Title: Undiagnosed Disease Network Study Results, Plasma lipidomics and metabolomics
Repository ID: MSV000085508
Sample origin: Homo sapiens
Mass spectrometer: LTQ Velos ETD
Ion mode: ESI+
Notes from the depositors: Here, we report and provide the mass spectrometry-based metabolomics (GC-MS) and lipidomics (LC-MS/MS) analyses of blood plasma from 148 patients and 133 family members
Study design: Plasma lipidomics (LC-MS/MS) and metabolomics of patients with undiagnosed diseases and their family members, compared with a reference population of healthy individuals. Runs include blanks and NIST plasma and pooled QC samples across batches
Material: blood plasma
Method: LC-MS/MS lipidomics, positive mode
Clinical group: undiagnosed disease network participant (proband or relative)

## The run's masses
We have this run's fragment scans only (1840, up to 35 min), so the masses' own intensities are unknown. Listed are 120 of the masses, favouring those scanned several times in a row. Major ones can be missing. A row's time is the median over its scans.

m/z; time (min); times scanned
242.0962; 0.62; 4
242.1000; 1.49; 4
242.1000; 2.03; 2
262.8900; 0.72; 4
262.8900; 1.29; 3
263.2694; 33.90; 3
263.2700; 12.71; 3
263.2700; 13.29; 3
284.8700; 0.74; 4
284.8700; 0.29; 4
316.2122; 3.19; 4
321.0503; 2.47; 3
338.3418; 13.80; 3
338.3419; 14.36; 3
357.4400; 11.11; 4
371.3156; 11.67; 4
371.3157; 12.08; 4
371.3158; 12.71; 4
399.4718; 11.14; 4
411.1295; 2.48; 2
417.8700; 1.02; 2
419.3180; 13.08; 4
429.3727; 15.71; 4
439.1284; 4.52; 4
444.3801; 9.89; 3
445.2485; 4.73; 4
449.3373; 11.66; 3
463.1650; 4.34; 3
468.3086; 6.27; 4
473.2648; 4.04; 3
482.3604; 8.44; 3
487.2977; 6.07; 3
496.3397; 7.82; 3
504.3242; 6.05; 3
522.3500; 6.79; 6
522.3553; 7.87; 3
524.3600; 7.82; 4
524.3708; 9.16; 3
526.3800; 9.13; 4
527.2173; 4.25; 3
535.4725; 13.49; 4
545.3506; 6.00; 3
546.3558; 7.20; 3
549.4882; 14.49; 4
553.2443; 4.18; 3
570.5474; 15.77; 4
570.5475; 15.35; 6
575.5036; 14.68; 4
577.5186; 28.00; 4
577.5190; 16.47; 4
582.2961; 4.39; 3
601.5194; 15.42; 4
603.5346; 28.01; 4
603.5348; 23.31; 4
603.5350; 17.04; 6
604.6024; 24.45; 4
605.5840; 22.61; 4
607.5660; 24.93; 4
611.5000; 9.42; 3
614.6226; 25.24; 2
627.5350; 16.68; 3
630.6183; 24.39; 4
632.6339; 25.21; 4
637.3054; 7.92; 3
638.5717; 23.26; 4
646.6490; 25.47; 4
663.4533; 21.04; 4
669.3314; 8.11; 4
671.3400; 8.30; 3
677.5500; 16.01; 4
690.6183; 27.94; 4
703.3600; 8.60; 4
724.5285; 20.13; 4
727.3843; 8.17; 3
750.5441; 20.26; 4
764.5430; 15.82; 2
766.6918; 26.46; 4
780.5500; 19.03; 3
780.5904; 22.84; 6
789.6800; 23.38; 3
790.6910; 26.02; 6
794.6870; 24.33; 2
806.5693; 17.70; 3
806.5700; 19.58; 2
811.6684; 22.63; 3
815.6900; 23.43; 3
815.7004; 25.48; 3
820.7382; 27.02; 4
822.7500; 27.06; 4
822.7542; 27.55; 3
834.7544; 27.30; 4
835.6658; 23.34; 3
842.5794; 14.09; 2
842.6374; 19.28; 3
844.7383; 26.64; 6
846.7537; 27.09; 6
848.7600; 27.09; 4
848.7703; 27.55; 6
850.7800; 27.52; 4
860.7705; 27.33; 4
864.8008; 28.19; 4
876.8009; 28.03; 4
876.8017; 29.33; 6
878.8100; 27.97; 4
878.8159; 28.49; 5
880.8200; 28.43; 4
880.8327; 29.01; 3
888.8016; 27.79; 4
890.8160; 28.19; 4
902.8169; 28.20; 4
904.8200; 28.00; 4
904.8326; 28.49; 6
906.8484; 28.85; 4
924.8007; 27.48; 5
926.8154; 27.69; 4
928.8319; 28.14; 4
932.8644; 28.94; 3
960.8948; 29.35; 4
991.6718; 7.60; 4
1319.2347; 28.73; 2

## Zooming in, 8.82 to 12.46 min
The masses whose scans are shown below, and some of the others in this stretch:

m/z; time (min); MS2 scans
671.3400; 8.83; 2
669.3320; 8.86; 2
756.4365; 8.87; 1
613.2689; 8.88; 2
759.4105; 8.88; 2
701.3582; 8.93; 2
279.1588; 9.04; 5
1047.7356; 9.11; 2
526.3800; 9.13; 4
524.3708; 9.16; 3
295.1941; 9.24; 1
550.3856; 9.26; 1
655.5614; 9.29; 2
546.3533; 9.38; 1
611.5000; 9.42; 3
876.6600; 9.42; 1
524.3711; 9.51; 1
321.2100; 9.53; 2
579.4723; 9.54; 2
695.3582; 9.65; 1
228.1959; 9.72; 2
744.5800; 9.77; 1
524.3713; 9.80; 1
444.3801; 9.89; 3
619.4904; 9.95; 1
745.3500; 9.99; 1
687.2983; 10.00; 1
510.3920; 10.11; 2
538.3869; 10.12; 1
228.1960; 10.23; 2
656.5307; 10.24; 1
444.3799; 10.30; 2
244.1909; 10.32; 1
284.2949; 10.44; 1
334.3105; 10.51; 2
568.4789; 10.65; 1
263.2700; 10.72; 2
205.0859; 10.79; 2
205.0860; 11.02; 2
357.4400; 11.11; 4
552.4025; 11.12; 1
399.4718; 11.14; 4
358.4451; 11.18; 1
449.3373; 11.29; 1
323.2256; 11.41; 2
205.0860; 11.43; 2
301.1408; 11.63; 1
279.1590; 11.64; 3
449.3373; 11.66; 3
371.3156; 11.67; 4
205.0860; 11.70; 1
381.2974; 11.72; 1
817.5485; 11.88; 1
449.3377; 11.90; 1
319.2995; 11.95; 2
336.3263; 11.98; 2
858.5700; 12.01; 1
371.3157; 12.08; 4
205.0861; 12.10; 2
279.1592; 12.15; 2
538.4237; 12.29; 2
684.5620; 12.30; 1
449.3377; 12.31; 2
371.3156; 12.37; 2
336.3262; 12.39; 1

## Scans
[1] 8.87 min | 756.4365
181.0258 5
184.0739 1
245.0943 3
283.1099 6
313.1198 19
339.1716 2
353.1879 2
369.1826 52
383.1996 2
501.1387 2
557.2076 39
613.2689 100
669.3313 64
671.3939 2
Formula candidates: C39H68NO9P2+ 0.12.

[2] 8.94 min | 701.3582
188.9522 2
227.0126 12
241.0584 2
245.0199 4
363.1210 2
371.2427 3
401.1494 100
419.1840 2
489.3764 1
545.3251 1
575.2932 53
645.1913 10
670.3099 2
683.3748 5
Tentative composition C35H59O10P2+. A better scan would help confirm this. Confidence 0.73.
Peaks:
  401.1494: C15H31O8P2+

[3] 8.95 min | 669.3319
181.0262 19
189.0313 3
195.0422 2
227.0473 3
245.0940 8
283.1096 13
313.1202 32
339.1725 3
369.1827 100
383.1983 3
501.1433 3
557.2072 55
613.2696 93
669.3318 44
Formula candidates: C41H46N2NaO5+ 0.11. Precursor loses C4H8 to 613.2696.

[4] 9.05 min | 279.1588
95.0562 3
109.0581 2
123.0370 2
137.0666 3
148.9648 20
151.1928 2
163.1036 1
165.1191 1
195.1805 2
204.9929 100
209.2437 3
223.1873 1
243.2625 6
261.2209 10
Ion formula C16H23O4+; adduct and structure open. A better scan would help confirm this. Much of the strong signal is not assigned to this ion.

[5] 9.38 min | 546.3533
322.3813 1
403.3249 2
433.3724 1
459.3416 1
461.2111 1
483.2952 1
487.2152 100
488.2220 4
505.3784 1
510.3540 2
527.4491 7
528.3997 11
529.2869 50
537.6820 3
Ion formula C26H54NNaO7P+; adduct and structure open. A better scan would help confirm this. Much of the strong signal is not assigned to this ion.

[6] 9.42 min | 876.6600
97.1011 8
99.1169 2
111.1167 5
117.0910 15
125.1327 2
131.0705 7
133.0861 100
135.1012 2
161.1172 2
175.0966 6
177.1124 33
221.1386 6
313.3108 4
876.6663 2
Ion C44H94NO15+, likely [M+NH4]+ of C44H90O15; structure open. Confidence 0.84. Class: Organooxygen compounds.
Peaks:
  97.1011: C7H13+
  111.1167: C8H15+
  117.0910: C6H13O2+
  131.0705: C6H11O3+
  133.0861: C6H13O3+
  175.0966: C8H15O4+
  177.1124: C8H17O4+
  221.1386: C10H21O5+
  876.6663: precursor
Ranked candidates for C44H90O15 [M+NH4]+:
  CCCCCCCCCCCCCCCCOCCOCCOCCOCCOCCOCCOCCOCCOCCOCCOCCOCCOCCOCCO, p=48%
  none of these, p=52%

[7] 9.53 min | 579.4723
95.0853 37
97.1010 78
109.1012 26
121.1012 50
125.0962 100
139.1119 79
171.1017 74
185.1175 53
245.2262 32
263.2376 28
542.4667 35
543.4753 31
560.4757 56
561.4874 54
Formula candidates: C34H63N2O5+ 0.65. Assuming C34H63N2O5+: assigned ions: 263.2376 C18H31O+, 245.2262 C18H29+, 185.1175 C10H17O3+, 171.1017 C9H15O3+, 139.1119 C9H15O+, 125.0962 C8H13O+, 121.1012 C9H13+, 109.1012 C8H13+, 97.1010 C7H13+, 95.0853 C7H11+.

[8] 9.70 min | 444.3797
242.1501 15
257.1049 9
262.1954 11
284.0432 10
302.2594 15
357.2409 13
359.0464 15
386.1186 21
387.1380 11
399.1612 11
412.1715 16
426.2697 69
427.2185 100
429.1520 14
Tentative composition C24H50N3O4+. A better scan would help confirm this. Much of the strong signal is not assigned to this ion.

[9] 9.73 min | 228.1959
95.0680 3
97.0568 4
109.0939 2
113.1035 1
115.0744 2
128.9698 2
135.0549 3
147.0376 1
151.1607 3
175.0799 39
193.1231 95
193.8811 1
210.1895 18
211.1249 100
Tentative composition C13H26NO2+. Much of the strong signal is not assigned to this ion.

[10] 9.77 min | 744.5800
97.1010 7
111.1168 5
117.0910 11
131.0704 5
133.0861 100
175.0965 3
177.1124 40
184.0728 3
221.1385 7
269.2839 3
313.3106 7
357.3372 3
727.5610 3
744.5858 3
[M+NH4]+ of C38H78O12; a weak lead is CCCCCCCCCCCCCCCCOCCOCCOCCOCCOCCOCCOCCOCCOCCOCCOCCO or something close to it. Confidence 0.62. Class: Organooxygen compounds.
Peaks:
  97.1010: C7H13+
  111.1168: C8H15+
  117.0910: C6H13O2+
  131.0704: C6H11O3+
  133.0861: C6H13O3+
  177.1124: C8H17O4+
  221.1385: C10H21O5+
  313.3106: C20H41O2+
  744.5858: precursor

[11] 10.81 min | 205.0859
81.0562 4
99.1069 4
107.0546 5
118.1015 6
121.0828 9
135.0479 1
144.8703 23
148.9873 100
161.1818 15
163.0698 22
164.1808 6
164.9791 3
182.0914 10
Tentative composition C12H13O3+. A better scan would help confirm this. Much of the strong signal is not assigned to this ion.

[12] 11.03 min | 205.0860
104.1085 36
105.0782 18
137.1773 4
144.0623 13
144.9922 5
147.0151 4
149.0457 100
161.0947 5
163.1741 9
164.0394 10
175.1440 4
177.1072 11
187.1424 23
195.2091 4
Reads as siloxane background ion. A better scan would help confirm this. Confidence 0.93.

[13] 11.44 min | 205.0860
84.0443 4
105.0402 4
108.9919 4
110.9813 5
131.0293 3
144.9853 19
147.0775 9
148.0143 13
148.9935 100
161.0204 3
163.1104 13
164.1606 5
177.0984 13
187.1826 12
Tentative composition C12H13O3+. A better scan would help confirm this. Much of the strong signal is not assigned to this ion.

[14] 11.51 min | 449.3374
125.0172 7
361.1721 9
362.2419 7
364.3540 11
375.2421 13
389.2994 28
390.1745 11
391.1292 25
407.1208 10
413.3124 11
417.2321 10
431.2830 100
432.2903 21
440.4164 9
Tentative composition C26H45N2O4+. A better scan would help confirm this. Much of the strong signal is not assigned to this ion.

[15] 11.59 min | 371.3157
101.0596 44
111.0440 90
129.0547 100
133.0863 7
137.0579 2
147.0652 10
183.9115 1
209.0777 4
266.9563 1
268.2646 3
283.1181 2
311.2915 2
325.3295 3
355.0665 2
[M+H]+ of C22H42O4; best candidate, uncertain: Di(2-ethylhexyl) adipate, CCCCC(CC)COC(=O)CCCCC(=O)OCC(CC)CCCC. Confidence 0.67. Class: Fatty Acyls.
Peaks:
  101.0596: C5H9O2+
  111.0440: C6H7O2+
  129.0547: C6H9O3+
  147.0652: C6H11O4+
Ranked candidates for C22H42O4 [M+H]+:
  Di(2-ethylhexyl) adipate, CCCCC(CC)COC(=O)CCCCC(=O)OCC(CC)CCCC, p=67%
  Dioctyl adipate, CCCCCCCCOC(=O)CCCCC(=O)OCCCCCCCC, p=11%
  none of these, p=22%

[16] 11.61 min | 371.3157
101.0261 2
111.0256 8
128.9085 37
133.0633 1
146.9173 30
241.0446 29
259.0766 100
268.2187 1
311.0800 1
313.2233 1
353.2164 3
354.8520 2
Ion formula C22H43O4+; adduct and structure open. A better scan would help confirm this. Much of the strong signal is not assigned to this ion.

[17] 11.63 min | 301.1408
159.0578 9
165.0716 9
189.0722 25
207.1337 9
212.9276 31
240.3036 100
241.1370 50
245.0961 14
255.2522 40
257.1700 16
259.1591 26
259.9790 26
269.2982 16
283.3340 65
Tentative composition C16H22NaO4+. A better scan would help confirm this. Much of the strong signal is not assigned to this ion.

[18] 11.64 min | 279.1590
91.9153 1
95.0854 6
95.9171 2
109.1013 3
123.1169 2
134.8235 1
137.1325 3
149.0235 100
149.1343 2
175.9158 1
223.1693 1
[M+H]+ of C16H22O4; a weak lead is Dibutyl phthalate, CCCCOC(=O)c1ccccc1C(=O)OCCCC or something close to it. Confidence 0.52. Class: Benzene and substituted derivatives.
Peaks:
  95.0854: C7H11+
  149.0235: C8H5O3+

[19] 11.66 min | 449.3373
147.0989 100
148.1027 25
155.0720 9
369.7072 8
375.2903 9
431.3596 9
Tentative composition C26H45N2O4+. A better scan would help confirm this. Much of the strong signal is not assigned to this ion.

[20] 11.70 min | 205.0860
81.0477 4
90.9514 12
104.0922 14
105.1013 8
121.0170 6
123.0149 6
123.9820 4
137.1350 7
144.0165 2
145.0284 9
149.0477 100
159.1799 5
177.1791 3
Tentative composition C12H13O3+. A better scan would help confirm this. Much of the strong signal is not assigned to this ion.

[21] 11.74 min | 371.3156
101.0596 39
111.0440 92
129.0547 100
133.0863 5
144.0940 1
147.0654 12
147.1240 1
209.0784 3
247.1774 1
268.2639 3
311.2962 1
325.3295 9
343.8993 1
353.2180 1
[M+H]+ of C22H42O4; best candidate, uncertain: Di(2-ethylhexyl) adipate, CCCCC(CC)COC(=O)CCCCC(=O)OCC(CC)CCCC. Confidence 0.67. Class: Fatty Acyls.
Peaks:
  101.0596: C5H9O2+
  111.0440: C6H7O2+
  129.0547: C6H9O3+
  147.0654: C6H11O4+
Ranked candidates for C22H42O4 [M+H]+:
  Di(2-ethylhexyl) adipate, CCCCC(CC)COC(=O)CCCCC(=O)OCC(CC)CCCC, p=67%
  Dioctyl adipate, CCCCCCCCOC(=O)CCCCC(=O)OCCCCCCCC, p=11%
  none of these, p=22%

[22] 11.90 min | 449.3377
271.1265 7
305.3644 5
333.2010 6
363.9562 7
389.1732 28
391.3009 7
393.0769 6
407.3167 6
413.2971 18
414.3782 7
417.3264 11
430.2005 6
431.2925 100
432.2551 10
Tentative composition C26H45N2O4+. A better scan would help confirm this. Much of the strong signal is not assigned to this ion.

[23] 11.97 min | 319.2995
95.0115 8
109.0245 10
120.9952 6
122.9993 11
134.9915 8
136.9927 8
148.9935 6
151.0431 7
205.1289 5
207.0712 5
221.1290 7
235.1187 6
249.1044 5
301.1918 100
Ion formula C22H39O+; adduct and structure open. A better scan would help confirm this. Much of the strong signal is not assigned to this ion.

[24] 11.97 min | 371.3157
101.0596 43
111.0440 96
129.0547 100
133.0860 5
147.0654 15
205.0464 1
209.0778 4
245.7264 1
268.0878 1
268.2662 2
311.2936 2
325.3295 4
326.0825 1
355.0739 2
[M+H]+ of C22H42O4; best candidate, uncertain: Di(2-ethylhexyl) adipate, CCCCC(CC)COC(=O)CCCCC(=O)OCC(CC)CCCC. Confidence 0.67. Class: Fatty Acyls.
Peaks:
  101.0596: C5H9O2+
  111.0440: C6H7O2+
  129.0547: C6H9O3+
  147.0654: C6H11O4+
Ranked candidates for C22H42O4 [M+H]+:
  Di(2-ethylhexyl) adipate, CCCCC(CC)COC(=O)CCCCC(=O)OCC(CC)CCCC, p=67%
  Dioctyl adipate, CCCCCCCCOC(=O)CCCCC(=O)OCCCCCCCC, p=11%
  none of these, p=22%

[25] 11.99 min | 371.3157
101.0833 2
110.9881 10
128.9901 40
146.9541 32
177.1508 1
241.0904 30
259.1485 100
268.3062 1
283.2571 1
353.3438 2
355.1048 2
Ion formula C22H43O4+; adduct and structure open. A better scan would help confirm this. Much of the strong signal is not assigned to this ion.

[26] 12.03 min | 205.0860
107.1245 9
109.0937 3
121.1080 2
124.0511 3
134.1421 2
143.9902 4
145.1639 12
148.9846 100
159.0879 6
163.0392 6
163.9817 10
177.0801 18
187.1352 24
Tentative composition C12H13O3+. A better scan would help confirm this. Much of the strong signal is not assigned to this ion.

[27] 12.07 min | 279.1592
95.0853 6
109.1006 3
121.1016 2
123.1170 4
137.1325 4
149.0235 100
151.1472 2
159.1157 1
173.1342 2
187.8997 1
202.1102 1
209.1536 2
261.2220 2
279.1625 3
[M+H]+ of C16H22O4; a weak lead is Dibutyl phthalate, CCCCOC(=O)c1ccccc1C(=O)OCCCC or something close to it. Confidence 0.51. Class: Benzene and substituted derivatives.
Peaks:
  95.0853: C7H11+
  123.1170: C9H15+
  137.1325: C10H17+
  149.0235: C8H5O3+
  279.1625: precursor

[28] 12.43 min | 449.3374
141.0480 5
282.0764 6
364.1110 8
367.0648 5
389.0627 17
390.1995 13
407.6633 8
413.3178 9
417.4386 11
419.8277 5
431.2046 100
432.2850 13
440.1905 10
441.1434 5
Ion formula C26H45N2O4+; adduct and structure open. A better scan would help confirm this. Much of the strong signal is not assigned to this ion.

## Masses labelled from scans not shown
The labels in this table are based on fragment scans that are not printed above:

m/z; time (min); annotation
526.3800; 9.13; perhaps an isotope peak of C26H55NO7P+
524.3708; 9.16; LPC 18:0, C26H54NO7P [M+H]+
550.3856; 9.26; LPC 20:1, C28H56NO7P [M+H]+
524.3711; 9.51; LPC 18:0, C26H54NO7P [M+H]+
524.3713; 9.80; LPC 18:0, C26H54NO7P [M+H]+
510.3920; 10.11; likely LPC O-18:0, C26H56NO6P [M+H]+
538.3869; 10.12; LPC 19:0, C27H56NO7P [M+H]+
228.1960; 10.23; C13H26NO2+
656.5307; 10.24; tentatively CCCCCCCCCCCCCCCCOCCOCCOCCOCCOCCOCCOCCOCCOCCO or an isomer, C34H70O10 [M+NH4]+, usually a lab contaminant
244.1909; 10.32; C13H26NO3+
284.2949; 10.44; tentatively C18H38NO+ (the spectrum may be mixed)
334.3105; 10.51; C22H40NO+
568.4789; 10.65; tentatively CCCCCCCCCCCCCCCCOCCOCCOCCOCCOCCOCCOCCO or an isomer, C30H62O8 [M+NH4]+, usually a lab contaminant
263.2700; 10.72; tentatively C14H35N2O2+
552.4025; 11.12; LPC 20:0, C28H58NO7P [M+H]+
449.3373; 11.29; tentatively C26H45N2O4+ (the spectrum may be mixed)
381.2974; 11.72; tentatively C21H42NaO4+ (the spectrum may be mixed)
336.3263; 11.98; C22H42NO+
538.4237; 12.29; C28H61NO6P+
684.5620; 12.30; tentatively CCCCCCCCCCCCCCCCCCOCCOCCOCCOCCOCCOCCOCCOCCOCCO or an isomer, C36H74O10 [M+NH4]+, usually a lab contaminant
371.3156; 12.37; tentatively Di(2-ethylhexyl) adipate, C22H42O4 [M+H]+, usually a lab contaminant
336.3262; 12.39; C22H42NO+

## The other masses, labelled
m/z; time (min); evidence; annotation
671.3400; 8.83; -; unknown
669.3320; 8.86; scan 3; unknown
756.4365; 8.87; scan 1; unknown
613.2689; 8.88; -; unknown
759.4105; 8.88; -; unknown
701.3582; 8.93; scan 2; tentatively C35H59O10P2+
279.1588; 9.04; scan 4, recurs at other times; probably C16H23O4+ (the spectrum may be mixed) (perhaps background, or a peak's tail)
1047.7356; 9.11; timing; probably [2M+H]+ of the molecule that gives 524.3708 (LPC 18:0)
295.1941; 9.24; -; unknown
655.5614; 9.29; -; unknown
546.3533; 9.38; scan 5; probably C26H54NNaO7P+ (the spectrum may be mixed)
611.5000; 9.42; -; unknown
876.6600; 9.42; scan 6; probably C44H90O15 [M+NH4]+
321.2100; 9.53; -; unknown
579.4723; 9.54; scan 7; unknown
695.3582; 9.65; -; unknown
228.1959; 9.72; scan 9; tentatively C13H26NO2+ (the spectrum may be mixed)
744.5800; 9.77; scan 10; tentatively CCCCCCCCCCCCCCCCOCCOCCOCCOCCOCCOCCOCCOCCOCCOCCOCCO or an isomer, C38H78O12 [M+NH4]+, usually a lab contaminant
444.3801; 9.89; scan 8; tentatively C24H50N3O4+ (the spectrum may be mixed)
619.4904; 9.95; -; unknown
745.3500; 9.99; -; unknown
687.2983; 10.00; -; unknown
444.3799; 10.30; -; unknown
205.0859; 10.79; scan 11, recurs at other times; tentatively C12H13O3+ (the spectrum may be mixed) (perhaps background, or a peak's tail)
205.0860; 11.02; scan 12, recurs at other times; probably a siloxane background ion (perhaps background, or a peak's tail)
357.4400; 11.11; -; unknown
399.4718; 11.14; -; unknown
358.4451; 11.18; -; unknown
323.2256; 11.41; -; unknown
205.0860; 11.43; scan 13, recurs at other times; tentatively C12H13O3+ (the spectrum may be mixed) (perhaps background, or a peak's tail)
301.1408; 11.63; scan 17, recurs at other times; tentatively C16H22NaO4+ (the spectrum may be mixed) (perhaps background, or a peak's tail)
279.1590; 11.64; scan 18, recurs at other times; tentatively Dibutyl phthalate or an isomer, C16H22O4 [M+H]+, usually a lab contaminant (perhaps background, or a peak's tail)
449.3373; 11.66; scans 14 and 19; tentatively C26H45N2O4+ (the spectrum may be mixed)
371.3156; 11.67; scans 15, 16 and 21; tentatively Di(2-ethylhexyl) adipate, C22H42O4 [M+H]+, usually a lab contaminant
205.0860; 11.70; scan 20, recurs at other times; tentatively C12H13O3+ (the spectrum may be mixed) (perhaps background, or a peak's tail)
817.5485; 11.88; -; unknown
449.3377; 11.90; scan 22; tentatively C26H45N2O4+ (the spectrum may be mixed)
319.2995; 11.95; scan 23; probably C22H39O+ (the spectrum may be mixed)
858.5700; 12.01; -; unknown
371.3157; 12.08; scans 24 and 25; tentatively Di(2-ethylhexyl) adipate, C22H42O4 [M+H]+, usually a lab contaminant
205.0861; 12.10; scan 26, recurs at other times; tentatively C12H13O3+ (the spectrum may be mixed) (perhaps background, or a peak's tail)
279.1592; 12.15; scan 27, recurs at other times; tentatively Dibutyl phthalate or an isomer, C16H22O4 [M+H]+, usually a lab contaminant (perhaps background, or a peak's tail)
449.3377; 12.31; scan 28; probably C26H45N2O4+ (the spectrum may be mixed)

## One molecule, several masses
- At 9.16 min, 2 masses probably come from one molecule, LPC 18:0 (C26H54NO7P): 524.3708 [M+H]+ and 1047.7356 [2M+H]+.